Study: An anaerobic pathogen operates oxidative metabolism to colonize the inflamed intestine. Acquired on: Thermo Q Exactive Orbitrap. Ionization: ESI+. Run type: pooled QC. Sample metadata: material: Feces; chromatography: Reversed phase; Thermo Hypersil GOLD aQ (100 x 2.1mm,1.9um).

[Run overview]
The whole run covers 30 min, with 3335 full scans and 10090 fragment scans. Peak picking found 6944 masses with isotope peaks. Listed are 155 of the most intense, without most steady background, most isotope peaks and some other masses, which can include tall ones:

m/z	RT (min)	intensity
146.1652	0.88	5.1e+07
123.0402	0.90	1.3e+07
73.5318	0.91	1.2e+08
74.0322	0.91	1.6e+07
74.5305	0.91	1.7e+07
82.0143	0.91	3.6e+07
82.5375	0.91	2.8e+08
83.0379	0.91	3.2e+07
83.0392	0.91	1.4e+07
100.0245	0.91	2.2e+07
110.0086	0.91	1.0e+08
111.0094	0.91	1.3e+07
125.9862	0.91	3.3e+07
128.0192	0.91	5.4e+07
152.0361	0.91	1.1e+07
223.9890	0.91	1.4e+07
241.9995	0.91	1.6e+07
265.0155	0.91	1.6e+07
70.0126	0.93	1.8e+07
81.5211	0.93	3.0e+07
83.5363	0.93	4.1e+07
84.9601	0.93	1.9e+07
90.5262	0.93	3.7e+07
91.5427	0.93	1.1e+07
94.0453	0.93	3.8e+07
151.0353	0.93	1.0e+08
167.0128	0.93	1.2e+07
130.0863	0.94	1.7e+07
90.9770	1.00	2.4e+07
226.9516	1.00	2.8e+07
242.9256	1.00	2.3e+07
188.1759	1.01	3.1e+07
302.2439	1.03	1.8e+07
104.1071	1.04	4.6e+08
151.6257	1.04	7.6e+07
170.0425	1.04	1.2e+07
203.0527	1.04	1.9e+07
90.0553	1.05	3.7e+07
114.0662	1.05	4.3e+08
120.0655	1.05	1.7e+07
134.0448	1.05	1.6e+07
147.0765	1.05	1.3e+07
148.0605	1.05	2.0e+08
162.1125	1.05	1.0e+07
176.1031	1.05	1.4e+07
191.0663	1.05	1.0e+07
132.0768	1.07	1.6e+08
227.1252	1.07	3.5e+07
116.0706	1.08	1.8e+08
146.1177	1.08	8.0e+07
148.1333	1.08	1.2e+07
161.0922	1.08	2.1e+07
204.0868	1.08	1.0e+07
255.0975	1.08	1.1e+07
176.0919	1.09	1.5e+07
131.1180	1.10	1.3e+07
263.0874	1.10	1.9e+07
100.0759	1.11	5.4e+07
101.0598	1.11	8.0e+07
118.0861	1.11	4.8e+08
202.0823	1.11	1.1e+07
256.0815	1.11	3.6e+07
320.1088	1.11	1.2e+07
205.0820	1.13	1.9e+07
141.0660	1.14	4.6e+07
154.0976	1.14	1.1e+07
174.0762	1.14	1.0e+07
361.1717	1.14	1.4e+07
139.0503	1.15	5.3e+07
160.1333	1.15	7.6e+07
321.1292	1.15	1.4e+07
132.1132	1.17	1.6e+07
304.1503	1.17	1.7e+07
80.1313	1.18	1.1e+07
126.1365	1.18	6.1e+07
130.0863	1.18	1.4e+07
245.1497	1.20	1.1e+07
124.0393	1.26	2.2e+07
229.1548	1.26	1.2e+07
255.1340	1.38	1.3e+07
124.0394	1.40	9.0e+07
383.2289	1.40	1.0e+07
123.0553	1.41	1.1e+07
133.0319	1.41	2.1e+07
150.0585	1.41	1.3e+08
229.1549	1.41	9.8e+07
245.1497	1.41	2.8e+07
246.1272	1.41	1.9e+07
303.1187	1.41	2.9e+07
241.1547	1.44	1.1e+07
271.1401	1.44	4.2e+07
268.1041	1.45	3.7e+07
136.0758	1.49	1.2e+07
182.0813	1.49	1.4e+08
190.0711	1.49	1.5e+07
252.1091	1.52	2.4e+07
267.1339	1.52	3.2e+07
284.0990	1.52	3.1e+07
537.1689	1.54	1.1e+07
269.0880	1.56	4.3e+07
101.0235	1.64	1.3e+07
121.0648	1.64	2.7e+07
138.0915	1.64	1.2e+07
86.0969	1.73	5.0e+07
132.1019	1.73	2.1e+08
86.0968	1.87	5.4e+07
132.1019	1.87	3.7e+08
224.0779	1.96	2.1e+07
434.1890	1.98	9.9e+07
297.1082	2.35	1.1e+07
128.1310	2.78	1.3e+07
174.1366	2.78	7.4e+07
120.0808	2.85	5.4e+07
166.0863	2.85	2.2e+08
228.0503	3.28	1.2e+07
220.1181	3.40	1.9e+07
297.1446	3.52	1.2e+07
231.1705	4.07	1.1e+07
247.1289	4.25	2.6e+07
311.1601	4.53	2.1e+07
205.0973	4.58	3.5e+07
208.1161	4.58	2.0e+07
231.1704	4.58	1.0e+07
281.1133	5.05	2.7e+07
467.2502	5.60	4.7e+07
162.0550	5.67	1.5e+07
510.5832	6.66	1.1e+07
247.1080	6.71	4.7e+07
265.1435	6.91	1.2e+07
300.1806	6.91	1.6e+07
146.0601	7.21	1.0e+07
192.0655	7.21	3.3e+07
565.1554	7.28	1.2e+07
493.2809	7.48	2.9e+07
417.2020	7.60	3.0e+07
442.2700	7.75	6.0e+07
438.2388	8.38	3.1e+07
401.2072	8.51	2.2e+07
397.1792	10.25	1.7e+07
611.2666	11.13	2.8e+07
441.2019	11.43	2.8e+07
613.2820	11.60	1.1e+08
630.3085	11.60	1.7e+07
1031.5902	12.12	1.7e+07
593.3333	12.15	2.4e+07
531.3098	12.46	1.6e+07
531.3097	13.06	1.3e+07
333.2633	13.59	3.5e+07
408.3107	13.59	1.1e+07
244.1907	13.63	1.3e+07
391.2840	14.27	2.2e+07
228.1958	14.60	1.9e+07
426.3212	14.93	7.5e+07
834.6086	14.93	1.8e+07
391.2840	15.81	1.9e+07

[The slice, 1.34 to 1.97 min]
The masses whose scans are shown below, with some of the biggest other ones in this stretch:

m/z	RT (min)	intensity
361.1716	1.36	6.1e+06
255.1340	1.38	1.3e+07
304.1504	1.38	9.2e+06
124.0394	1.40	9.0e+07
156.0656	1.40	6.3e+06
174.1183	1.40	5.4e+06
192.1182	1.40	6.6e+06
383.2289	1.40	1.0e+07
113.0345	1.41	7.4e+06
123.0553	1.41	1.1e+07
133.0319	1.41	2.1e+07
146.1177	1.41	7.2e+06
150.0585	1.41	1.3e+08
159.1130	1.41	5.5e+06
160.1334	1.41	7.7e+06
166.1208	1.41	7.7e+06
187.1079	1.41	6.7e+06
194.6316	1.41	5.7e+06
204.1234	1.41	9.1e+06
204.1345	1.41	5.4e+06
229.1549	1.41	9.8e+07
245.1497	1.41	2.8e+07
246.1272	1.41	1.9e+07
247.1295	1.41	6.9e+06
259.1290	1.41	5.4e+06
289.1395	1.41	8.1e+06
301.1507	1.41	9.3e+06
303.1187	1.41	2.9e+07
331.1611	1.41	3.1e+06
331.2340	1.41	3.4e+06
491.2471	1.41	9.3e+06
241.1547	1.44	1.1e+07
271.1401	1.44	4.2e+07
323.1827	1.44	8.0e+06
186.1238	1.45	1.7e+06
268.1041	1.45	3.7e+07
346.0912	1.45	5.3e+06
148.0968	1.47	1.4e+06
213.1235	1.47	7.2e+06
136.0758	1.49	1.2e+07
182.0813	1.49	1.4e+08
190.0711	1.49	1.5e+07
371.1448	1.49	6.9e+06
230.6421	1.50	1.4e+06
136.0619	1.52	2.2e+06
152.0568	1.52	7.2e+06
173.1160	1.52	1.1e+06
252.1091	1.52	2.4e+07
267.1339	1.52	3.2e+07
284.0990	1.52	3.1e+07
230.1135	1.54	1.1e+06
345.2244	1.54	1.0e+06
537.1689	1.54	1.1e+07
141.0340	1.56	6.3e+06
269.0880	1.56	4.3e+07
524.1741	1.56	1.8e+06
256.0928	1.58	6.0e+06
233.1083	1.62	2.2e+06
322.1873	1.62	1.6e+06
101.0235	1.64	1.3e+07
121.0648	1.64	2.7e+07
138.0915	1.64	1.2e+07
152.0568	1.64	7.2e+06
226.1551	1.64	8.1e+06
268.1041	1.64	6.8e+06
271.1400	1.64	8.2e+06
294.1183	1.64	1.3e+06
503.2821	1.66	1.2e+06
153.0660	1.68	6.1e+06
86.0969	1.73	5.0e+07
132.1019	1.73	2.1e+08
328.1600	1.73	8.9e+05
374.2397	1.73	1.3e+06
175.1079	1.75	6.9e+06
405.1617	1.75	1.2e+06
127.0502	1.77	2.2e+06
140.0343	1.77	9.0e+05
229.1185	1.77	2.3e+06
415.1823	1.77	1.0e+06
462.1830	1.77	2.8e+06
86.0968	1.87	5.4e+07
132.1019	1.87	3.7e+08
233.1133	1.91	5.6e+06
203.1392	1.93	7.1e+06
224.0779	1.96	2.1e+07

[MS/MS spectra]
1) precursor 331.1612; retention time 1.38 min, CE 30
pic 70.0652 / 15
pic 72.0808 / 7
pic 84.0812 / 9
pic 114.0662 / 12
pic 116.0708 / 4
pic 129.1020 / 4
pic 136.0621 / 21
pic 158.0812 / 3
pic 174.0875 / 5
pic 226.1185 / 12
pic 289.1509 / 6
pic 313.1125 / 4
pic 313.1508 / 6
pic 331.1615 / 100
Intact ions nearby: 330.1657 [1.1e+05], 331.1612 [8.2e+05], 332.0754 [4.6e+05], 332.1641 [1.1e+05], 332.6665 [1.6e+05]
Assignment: Best ion formula, uncertain: C13H23N4O6+. This spectrum alone may not be enough to confirm it. Estimated probability 0.72.

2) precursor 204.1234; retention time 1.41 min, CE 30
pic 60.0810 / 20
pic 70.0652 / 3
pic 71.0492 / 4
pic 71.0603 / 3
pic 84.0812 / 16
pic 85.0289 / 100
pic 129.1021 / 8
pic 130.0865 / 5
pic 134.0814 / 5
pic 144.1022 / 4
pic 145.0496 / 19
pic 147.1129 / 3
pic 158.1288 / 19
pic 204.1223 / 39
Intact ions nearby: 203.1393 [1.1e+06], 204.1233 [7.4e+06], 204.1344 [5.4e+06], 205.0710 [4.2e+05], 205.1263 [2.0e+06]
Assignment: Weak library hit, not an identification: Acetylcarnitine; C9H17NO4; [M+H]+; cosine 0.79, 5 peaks. Formula: undetermined. Mass differences fit C3H9N to 145.0496. Small ions: 158.1288 C7H16N3O+, 145.0496 C6H9O4+, 85.0289 C4H5O2+, 84.0812 C5H10N+, 60.0810 C3H10N+. Possible markers: 85.0289 (the acylcarnitine marker), 84.0812 (lysine or pipecolate immonium).

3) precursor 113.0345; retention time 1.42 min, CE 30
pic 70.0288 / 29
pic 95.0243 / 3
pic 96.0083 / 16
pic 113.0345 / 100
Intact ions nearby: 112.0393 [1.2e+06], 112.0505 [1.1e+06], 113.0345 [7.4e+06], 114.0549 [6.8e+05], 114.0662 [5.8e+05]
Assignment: Assigned ions: 96.0083 C4H2NO2+, 95.0243 C4H3N2O+, 70.0288 C3H4NO+. Likely Uracil, O=c1cc[nH]c(=O)[nH]1 (C4H4N2O2, [M+H]+). Estimated probability 0.80. Class: Diazines.
Ranked candidates for C4H4N2O2 [M+H]+: Uracil, O=c1cc[nH]c(=O)[nH]1, p=0.80 | not listed, p=0.20

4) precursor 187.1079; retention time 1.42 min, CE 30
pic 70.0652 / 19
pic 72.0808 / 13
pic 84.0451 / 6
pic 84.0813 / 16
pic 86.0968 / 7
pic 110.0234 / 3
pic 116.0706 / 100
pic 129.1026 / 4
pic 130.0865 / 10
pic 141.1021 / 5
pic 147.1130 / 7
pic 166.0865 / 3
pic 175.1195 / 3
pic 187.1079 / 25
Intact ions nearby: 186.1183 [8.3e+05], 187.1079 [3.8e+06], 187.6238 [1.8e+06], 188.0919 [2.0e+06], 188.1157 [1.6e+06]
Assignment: Fragment formulas: 130.0865 C6H12NO2+, 116.0706 C5H10NO2+, 86.0968 C5H12N+, 84.0813 C5H10N+, 72.0808 C4H10N+, 70.0652 C4H8N+. Likely Alanyl-proline, CC(N)C(=O)N1CCCC1C(=O)O or a close isomer (C8H14N2O3, [M+H]+). Estimated probability 0.76.

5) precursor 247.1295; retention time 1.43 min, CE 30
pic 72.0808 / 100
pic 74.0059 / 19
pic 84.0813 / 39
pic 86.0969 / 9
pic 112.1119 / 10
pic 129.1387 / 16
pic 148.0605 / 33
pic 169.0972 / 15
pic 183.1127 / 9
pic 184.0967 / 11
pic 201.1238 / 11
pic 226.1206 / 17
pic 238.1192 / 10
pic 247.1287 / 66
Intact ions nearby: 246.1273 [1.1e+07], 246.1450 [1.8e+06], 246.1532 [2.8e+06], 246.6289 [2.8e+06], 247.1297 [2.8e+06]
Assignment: Assigned ions: 84.0813 C5H10N+, 72.0808 C4H10N+. Best ion formula, uncertain: C10H19N2O5+. Estimated probability 0.89. The spectrum may be mixed.
Ranked candidates for C10H18N2O5 [M+H]+: Val-Glu, CC(C)C(N)C(=O)NC(CCC(=O)O)C(=O)O, p=0.06 | gamma-glutamylvaline, CC(C)C(NC(=O)CCC(N)C(=O)O)C(=O)O, p=0.04 | not listed, p=0.90

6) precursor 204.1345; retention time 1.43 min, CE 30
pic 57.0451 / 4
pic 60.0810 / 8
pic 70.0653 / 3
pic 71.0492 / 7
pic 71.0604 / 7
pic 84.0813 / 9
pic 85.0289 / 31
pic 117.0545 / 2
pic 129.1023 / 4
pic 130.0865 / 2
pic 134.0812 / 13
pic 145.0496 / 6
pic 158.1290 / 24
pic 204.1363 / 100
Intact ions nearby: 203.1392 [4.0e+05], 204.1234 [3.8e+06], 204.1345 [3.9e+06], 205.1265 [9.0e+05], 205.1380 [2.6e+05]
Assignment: Elutes with scan 4, and the two masses fit one molecule, C8H14N2O3, as [M+H]+ there and [M+NH4]+ here. Without that clue: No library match. Formula candidates: C8H18N3O3+ 0.96. Top candidate: [M+H]+ of C8H17N3O3. Assuming C8H18N3O3+: assigned ions: 158.1290 C7H16N3O+, 134.0812 C5H12NO3+, 85.0289 C4H5O2+, 84.0813 C5H10N+, 71.0604 C3H7N2+, 60.0810 C3H10N+. Mass differences fit CH2O2 to 158.1290. The spectrum may be mixed.

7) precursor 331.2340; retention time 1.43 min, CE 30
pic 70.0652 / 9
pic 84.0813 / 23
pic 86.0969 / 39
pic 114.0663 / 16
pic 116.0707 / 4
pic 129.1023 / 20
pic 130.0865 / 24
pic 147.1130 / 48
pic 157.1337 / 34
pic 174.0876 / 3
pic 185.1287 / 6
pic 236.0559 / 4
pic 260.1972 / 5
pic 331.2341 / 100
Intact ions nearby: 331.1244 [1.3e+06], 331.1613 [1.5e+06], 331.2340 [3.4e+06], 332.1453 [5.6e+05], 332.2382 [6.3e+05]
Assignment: Assigned ions: 157.1337 C8H17N2O+, 147.1130 C6H15N2O2+, 86.0969 C5H12N+. [M+H]+ of C15H30N4O4; a weak lead is alanylisoleucyllysine, CCC(C)C(NC(=O)C(C)N)C(=O)NC(CCCCN)C(=O)O or something close to it. Estimated probability 0.51. The spectrum may be mixed.
Ranked candidates for C15H30N4O4 [M+H]+: alanylisoleucyllysine, CCC(C)C(NC(=O)C(C)N)C(=O)NC(CCCCN)C(=O)O, p=0.08 | alanylleucyllysine, CC(C)CC(NC(=O)C(C)N)C(=O)NC(CCCCN)C(=O)O, p=0.06 | not listed, p=0.86

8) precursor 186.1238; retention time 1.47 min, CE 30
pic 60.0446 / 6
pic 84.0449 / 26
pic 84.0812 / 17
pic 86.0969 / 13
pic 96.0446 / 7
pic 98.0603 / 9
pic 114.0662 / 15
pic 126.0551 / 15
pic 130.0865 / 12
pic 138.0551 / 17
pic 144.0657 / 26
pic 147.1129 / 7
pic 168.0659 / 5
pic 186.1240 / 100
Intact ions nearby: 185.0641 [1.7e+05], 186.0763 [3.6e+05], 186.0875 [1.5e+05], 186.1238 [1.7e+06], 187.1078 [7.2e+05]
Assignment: Fragments: 114.0662 C4H8N3O+, 84.0812 C5H10N+, 84.0449 C4H6NO+. Best ion formula, uncertain: C8H16N3O2+. Estimated probability 0.57.

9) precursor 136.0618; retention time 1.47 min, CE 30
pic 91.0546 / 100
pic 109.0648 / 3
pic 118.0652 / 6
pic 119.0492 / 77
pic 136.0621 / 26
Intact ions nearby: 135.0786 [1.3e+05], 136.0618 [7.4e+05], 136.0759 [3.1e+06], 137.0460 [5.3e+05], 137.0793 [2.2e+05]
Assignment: Composition C5H6N5+; not identified further. Some main peaks are unassigned, so the spectrum may be mixed. The spectrum may be mixed.

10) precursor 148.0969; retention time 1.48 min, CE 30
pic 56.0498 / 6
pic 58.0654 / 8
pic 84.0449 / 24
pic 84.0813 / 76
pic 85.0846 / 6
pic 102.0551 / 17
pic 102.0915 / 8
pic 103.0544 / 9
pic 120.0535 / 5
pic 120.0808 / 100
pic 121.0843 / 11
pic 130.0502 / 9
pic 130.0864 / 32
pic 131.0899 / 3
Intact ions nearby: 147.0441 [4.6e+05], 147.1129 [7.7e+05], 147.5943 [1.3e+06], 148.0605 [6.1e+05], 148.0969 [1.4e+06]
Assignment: Assigned ions: 130.0864 C6H12NO2+, 102.0915 C5H12NO+, 102.0551 C4H8NO2+, 84.0813 C5H10N+, 84.0449 C4H6NO+, 58.0654 C3H8N+. Composition C6H14NO3+; not identified further. Estimated probability 0.94. Class: Carboxylic acids and derivatives. The spectrum may be mixed.

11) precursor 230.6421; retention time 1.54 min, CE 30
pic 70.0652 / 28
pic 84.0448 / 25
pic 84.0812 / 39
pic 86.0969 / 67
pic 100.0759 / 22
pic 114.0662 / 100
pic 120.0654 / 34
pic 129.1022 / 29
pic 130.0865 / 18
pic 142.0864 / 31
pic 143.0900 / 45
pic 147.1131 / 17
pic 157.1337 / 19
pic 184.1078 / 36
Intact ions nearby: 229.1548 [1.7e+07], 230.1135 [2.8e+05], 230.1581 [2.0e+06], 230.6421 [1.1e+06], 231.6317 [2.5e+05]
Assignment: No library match. Formula: undetermined. The spectrum may be mixed.

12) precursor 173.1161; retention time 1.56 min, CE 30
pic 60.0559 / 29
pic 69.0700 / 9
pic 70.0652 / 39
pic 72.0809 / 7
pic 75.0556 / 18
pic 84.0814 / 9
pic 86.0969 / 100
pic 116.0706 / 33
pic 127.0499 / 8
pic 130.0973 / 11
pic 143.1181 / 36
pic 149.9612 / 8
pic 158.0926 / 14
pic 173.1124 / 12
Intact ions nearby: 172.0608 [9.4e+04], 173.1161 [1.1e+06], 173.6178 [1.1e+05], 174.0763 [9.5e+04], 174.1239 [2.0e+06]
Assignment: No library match. Formula: undetermined. Small ions: 158.0926 C6H12N3O2+, 143.1181 C7H15N2O+, 130.0973 C5H12N3O+, 116.0706 C5H10NO2+, 69.0700 C5H9+.

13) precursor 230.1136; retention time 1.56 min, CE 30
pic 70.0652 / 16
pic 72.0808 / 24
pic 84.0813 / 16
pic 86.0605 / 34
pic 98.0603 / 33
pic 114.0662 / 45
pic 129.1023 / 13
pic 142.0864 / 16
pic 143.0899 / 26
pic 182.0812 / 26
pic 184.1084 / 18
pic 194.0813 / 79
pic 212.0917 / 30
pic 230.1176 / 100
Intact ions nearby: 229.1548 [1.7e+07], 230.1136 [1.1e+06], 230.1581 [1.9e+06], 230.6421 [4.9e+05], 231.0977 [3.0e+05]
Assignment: Best ion formula, uncertain: C9H16N3O4+. This ion alone may not settle the call. Estimated probability 0.83. The spectrum may be mixed.

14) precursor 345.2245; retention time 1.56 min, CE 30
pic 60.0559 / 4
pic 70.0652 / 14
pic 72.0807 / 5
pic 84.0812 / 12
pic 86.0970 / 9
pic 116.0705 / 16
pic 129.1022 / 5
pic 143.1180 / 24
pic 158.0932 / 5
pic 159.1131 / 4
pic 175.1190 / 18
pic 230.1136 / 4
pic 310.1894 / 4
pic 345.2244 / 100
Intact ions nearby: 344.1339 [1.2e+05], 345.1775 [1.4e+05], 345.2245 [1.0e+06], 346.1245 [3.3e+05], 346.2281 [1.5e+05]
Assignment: Fragment formulas: 175.1190 C6H15N4O2+, 143.1180 C7H15N2O+, 116.0705 C5H10NO2+, 70.0652 C4H8N+. [M+H]+ of C14H28N6O4; a weak lead is Gly-Ile-Arg, CCC(C)C(NC(=O)CN)C(=O)NC(CCCN=C(N)N)C(=O)O or something close to it. Estimated probability 0.51.

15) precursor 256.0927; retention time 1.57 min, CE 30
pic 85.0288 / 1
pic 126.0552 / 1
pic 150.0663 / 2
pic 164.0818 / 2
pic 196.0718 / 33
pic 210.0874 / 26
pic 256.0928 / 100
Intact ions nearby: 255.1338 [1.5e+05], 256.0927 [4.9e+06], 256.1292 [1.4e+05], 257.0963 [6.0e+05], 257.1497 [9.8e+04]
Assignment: Fragment formulas: 210.0874 C9H12N3O3+, 196.0718 C8H10N3O3+, 164.0818 C8H10N3O+, 150.0663 C7H8N3O+. Composition C10H14N3O5+; not identified further. Estimated probability 0.99.

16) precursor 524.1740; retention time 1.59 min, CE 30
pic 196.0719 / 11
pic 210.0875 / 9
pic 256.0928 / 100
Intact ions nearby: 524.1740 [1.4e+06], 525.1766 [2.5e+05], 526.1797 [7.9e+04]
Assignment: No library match. Formula candidates: C19H30N3O14+ 0.17.

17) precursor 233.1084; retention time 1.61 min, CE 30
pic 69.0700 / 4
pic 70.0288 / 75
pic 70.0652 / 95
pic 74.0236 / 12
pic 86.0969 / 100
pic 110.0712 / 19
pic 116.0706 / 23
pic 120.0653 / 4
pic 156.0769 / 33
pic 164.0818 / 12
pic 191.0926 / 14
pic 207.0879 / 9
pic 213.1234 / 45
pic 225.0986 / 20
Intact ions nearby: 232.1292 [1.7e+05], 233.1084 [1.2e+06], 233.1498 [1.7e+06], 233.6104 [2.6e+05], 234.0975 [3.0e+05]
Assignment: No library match. Formula: undetermined. Small ions: 156.0769 C6H10N3O2+, 116.0706 C5H10NO2+, 86.0969 C5H12N+, 70.0652 C4H8N+, 70.0288 C3H4NO+. Possible markers: 86.0969 (leucine or isoleucine immonium), 70.0652 (proline immonium). The spectrum may be mixed.

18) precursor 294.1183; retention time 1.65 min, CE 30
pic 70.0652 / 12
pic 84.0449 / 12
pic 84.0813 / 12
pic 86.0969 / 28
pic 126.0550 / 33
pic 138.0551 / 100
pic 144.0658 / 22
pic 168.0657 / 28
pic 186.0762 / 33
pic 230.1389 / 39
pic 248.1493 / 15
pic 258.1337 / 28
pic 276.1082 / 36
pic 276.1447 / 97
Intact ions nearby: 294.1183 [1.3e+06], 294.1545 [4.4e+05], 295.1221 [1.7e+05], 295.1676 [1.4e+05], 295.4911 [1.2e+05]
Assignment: Assigned ions: 276.1082 C11H18NO7+, 186.0762 C8H12NO4+, 138.0551 C7H8NO2+, 126.0550 C6H8NO2+. Tentatively N-Acetylmuramic Acid, CC(=O)NC1C(O)OC(CO)C(O)C1OC(C)C(=O)O (C11H19NO8, [M+H]+). Estimated probability 0.60.
Ranked candidates for C11H19NO8 [M+H]+: N-Acetylmuramic Acid, CC(=O)NC1C(O)OC(CO)C(O)C1OC(C)C(=O)O, p=0.67 | not listed, p=0.33

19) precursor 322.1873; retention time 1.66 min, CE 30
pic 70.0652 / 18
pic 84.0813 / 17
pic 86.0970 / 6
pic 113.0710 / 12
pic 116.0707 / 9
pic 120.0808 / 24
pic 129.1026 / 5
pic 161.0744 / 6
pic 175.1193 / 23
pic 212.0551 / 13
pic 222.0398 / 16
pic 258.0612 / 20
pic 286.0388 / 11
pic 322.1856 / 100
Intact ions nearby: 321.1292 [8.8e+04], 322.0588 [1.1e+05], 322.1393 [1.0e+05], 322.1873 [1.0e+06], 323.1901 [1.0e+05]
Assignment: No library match. Formula: undetermined. Small ions: 120.0808 C8H10N+, 116.0707 C5H10NO2+, 113.0710 C5H9N2O+, 84.0813 C5H10N+, 70.0652 C4H8N+. Possible markers: 120.0808 (phenylalanine immonium), 84.0813 (lysine or pipecolate immonium), 70.0652 (proline immonium).

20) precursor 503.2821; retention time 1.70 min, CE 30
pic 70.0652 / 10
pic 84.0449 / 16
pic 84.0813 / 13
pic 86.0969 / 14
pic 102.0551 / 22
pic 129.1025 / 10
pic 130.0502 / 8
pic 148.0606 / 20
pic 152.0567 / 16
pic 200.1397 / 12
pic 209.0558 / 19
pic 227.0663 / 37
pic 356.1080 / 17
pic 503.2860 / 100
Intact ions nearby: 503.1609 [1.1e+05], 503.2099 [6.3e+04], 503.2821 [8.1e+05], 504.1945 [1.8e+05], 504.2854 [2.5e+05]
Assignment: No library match. Formula: undetermined. Small ions: 148.0606 C5H10NO4+, 102.0551 C4H8NO2+, 86.0969 C5H12N+, 84.0813 C5H10N+, 84.0449 C4H6NO+. Possible markers: 86.0969 (leucine or isoleucine immonium), 84.0813 (lysine or pipecolate immonium), 84.0449 (glutamate or glutamine fragment).

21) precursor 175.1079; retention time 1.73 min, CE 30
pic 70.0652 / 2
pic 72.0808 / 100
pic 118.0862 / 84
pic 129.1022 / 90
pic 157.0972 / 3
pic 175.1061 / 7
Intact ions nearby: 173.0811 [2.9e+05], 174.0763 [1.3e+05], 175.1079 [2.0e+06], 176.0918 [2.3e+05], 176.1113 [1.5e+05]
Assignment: Losses: H2O (water) to 157.0972, CH2O2 (formic acid (or H2O + CO)) to 129.1022. Marker ions: 72.0808 valine immonium. [M+H]+, C7H14N2O3, CC(C)C(N=C(O)CN)C(=O)O, Gly-Val [level 2] The isomer CC(CC(N)=O)NC(C)C(=O)O fits about as well.

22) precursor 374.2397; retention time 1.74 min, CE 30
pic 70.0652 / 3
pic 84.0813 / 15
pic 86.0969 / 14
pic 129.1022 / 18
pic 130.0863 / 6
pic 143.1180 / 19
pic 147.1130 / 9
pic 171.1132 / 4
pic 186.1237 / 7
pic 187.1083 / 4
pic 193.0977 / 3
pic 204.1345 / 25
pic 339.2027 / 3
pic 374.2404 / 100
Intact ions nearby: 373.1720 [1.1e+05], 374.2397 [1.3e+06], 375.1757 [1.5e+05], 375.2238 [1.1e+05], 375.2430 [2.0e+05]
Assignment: Assigned ions: 204.1345 C8H18N3O3+, 143.1180 C7H15N2O+, 129.1022 C6H13N2O+, 84.0813 C5H10N+. C16H32N5O5+; most likely C16H31N5O5 as [M+H]+. No structure assigned. Estimated probability 0.99.
Ranked candidates for C16H31N5O5 [M+H]+: CC(C)CC(NC(=O)CN)C(=O)NCC(=O)NC(CCCCN)C(=O)O (in silico), p=0.19 | not listed, p=0.81

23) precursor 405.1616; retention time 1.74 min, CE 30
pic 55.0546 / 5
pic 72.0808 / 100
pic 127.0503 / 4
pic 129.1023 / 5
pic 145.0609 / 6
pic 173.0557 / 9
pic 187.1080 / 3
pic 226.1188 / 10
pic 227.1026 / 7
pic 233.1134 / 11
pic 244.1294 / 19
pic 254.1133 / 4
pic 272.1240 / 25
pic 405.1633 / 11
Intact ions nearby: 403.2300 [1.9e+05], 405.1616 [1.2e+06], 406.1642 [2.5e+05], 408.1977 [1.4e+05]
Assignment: C15H25N4O9+; most likely C15H24N4O9 as [M+H]+. No structure assigned. Estimated probability 1.00.

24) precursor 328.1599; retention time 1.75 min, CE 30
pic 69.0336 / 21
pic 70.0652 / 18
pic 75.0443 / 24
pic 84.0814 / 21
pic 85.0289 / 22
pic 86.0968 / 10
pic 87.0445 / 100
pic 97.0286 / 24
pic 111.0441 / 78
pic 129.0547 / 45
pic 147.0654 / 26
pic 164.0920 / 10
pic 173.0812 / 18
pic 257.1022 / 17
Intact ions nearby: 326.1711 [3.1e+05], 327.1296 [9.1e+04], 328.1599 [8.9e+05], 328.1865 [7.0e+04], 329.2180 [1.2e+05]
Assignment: Assigned product ions: 111.0441 C6H7O2+, 87.0445 C4H7O2+. Composition C12H26NO9+; not identified further. Estimated probability 0.99.

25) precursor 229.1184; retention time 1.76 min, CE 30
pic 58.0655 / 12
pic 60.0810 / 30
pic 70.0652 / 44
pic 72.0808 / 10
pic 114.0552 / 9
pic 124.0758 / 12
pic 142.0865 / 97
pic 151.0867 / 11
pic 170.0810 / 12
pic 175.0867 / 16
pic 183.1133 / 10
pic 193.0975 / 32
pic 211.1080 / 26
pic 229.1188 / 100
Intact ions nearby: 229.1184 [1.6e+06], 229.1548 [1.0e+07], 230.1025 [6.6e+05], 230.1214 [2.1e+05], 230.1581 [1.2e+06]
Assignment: Fragments: 193.0975 C10H13N2O2+, 142.0865 C7H12NO2+, 70.0652 C4H8N+, 60.0810 C3H10N+. Composition C10H17N2O4+; not identified further. Estimated probability 1.00.

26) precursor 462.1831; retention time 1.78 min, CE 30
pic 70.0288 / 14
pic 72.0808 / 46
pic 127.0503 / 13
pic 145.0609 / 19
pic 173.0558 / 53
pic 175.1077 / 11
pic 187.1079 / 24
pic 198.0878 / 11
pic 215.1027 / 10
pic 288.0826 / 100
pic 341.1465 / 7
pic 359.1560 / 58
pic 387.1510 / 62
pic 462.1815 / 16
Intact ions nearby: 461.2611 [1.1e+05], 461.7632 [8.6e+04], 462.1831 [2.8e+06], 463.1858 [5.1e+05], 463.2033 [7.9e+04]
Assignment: Assigned product ions: 387.1510 C15H23N4O8+, 359.1560 C14H23N4O7+, 288.0826 C10H14N3O7+. C17H28N5O10+; most likely C17H27N5O10 as [M+H]+. No structure assigned. Estimated probability 0.99.

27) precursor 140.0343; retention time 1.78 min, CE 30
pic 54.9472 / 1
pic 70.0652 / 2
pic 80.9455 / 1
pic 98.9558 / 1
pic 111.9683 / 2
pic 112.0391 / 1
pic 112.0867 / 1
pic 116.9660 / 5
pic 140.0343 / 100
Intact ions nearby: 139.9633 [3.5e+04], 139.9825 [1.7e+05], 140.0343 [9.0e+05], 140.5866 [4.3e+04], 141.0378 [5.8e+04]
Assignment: Best ion formula, uncertain: C6H6NO3+. This spectrum alone may not be enough to confirm it.

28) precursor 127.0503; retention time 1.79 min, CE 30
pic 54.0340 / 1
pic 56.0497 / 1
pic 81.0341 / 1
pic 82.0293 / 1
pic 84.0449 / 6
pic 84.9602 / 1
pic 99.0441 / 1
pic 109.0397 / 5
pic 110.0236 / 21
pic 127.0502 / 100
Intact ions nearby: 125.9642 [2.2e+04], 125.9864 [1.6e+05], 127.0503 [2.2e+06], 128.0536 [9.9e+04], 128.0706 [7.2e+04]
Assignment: Comes out with scan 26, which has this ion among its fragments, so it may be a piece formed before the scan. Going by this scan only: Peaks explained: 110.0236 C5H4NO2+, 109.0397 C5H5N2O+, 84.0449 C4H6NO+. Neutral formula C5H6N2O2 ([M+H]+); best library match Thymine, SMILES Cc1cnc(O)nc1O.

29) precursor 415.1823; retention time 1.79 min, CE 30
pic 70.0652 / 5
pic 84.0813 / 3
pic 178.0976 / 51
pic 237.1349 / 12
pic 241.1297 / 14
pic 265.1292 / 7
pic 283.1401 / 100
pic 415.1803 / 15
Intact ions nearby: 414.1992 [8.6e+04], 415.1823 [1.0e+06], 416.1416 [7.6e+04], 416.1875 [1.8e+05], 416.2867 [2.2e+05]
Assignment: Fragment formulas: 283.1401 C12H19N4O4+, 178.0976 C9H12N3O+. C17H27N4O8+; most likely C17H26N4O8 as [M+H]+. No structure assigned. Estimated probability 0.98.
Ranked candidates for C17H26N4O8 [M+H]+: CC(=O)NC(CCCCNc1ccn(C2OC(CO)C(O)C2O)c(=O)n1)C(=O)O (in silico), p=0.17 | not listed, p=0.83

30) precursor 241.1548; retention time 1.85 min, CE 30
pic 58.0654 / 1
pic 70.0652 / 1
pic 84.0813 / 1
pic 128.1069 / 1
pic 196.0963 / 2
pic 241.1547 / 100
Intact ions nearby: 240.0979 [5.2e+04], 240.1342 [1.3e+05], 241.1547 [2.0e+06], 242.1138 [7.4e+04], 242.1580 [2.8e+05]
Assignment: Assigned ions: 196.0963 C10H14NO3+, 58.0654 C3H8N+. Composition C12H21N2O3+; not identified further. Estimated probability 1.00.

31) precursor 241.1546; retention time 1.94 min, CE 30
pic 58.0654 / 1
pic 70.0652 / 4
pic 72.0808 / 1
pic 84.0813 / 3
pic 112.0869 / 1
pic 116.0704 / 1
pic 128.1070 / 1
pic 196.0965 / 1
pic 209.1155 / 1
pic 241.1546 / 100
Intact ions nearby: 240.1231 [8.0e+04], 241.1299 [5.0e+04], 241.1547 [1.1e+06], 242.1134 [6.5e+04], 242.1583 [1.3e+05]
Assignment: Peaks explained: 196.0965 C10H14NO3+, 128.1070 C7H14NO+, 84.0813 C5H10N+, 72.0808 C4H10N+, 70.0652 C4H8N+, 58.0654 C3H8N+. Tentatively CN1CCCC(C(=O)N2CCCC2C(=O)O)C1 (C12H20N2O3, [M+H]+). Estimated probability 0.53.
Ranked candidates for C12H20N2O3 [M+H]+: CN1CCCC(C(=O)N2CCCC2C(=O)O)C1, p=0.53 | not listed, p=0.47

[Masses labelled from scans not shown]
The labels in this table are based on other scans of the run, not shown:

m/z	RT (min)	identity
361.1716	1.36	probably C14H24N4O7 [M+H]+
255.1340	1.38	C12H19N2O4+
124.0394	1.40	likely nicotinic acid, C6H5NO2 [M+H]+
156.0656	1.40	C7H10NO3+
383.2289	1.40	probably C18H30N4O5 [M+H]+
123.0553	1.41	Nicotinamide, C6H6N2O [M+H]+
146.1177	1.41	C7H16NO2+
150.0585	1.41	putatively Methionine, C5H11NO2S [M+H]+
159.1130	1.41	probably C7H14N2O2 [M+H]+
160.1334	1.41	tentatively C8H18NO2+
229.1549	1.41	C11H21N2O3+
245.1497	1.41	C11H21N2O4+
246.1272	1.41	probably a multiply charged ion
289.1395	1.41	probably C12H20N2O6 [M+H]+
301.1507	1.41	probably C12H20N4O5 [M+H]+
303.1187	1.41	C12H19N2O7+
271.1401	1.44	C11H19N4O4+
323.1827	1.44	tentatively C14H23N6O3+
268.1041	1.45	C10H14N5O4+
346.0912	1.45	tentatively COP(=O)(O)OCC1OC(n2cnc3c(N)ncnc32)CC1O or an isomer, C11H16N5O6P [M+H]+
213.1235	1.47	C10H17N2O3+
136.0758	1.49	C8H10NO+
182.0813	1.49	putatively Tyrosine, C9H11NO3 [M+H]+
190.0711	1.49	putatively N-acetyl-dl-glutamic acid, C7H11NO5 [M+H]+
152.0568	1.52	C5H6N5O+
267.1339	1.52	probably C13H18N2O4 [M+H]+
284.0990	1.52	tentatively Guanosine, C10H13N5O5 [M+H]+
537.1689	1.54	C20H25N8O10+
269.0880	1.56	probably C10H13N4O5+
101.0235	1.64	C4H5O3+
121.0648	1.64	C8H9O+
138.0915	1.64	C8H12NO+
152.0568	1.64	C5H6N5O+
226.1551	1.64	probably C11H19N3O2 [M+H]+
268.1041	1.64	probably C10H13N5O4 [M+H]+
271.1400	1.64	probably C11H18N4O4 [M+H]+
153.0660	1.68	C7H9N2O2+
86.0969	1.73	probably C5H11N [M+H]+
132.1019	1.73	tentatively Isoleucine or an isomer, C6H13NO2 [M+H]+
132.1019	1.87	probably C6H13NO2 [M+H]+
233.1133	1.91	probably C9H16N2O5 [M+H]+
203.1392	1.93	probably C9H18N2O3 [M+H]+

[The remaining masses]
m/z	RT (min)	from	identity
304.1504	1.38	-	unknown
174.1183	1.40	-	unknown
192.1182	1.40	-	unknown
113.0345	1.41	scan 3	likely Uracil, C4H4N2O2 [M+H]+
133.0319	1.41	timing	probably [M+H-NH3]+ of the molecule that gives 150.0585 (putatively Methionine)
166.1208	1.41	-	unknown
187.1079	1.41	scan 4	likely Alanyl-proline or an isomer, C8H14N2O3 [M+H]+
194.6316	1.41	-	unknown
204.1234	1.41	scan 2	unknown
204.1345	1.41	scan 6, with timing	probably [M+NH4]+ of the molecule that gives 187.1079 (likely Alanyl-proline or an isomer)
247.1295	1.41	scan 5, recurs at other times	tentatively C10H19N2O5+ (the spectrum may be mixed) (perhaps background, or a peak's tail)
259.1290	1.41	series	likely a PEG-type polymer or detergent, one of a series with steps of C2H4O
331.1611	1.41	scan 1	tentatively C13H23N4O6+
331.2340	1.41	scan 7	tentatively alanylisoleucyllysine or an isomer, C15H30N4O4 [M+H]+ (the spectrum may be mixed)
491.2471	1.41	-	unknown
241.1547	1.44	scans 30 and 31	tentatively CN1CCCC(C(=O)N2CCCC2C(=O)O)C1, C12H20N2O3 [M+H]+
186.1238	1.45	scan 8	tentatively C8H16N3O2+
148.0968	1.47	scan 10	C6H14NO3+ (the spectrum may be mixed)
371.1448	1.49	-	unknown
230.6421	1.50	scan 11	unknown
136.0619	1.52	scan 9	probably C5H6N5+ (the spectrum may be mixed)
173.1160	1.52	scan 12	unknown
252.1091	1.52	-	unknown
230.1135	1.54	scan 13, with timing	C9H16N3O4+, probably an in-source fragment of the molecule that gives 345.2244 (tentatively Gly-Ile-Arg or an isomer)
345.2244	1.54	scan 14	tentatively Gly-Ile-Arg or an isomer, C14H28N6O4 [M+H]+
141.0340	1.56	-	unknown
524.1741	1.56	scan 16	unknown
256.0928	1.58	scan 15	C10H14N3O5+
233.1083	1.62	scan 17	unknown
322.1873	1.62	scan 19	unknown
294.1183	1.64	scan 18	tentatively N-Acetylmuramic Acid, C11H19NO8 [M+H]+
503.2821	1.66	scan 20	unknown
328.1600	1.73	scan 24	C12H26NO9+
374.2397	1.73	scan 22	probably C16H31N5O5 [M+H]+
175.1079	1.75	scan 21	putatively Gly-Val or an isomer, C7H14N2O3 [M+H]+
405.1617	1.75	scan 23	probably C15H24N4O9 [M+H]+
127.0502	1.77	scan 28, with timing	putatively Thymine, C5H6N2O2 [M+H]+, though it may just be an in-source fragment of the molecule that gives 462.1830 (C17H27N5O10)
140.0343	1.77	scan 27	tentatively C6H6NO3+
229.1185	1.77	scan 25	C10H17N2O4+
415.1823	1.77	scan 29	probably C17H26N4O8 [M+H]+
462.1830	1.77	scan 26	probably C17H27N5O10 [M+H]+
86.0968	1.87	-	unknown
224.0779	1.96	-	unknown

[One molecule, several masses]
- At 1.41 min, 2 masses probably come from one molecule, likely Alanyl-proline or an isomer (C8H14N2O3): 187.1079 [M+H]+ and 204.1345 [M+NH4]+.
- At 1.41 min, 2 masses probably come from one molecule, putatively Methionine (C5H11NO2S): 150.0585 [M+H]+ and 133.0319 [M+H-NH3]+.
- At 1.54 min, 2 masses probably come from one molecule, tentatively Gly-Ile-Arg or an isomer (C14H28N6O4): 345.2244 [M+H]+ and 230.1135 fragment.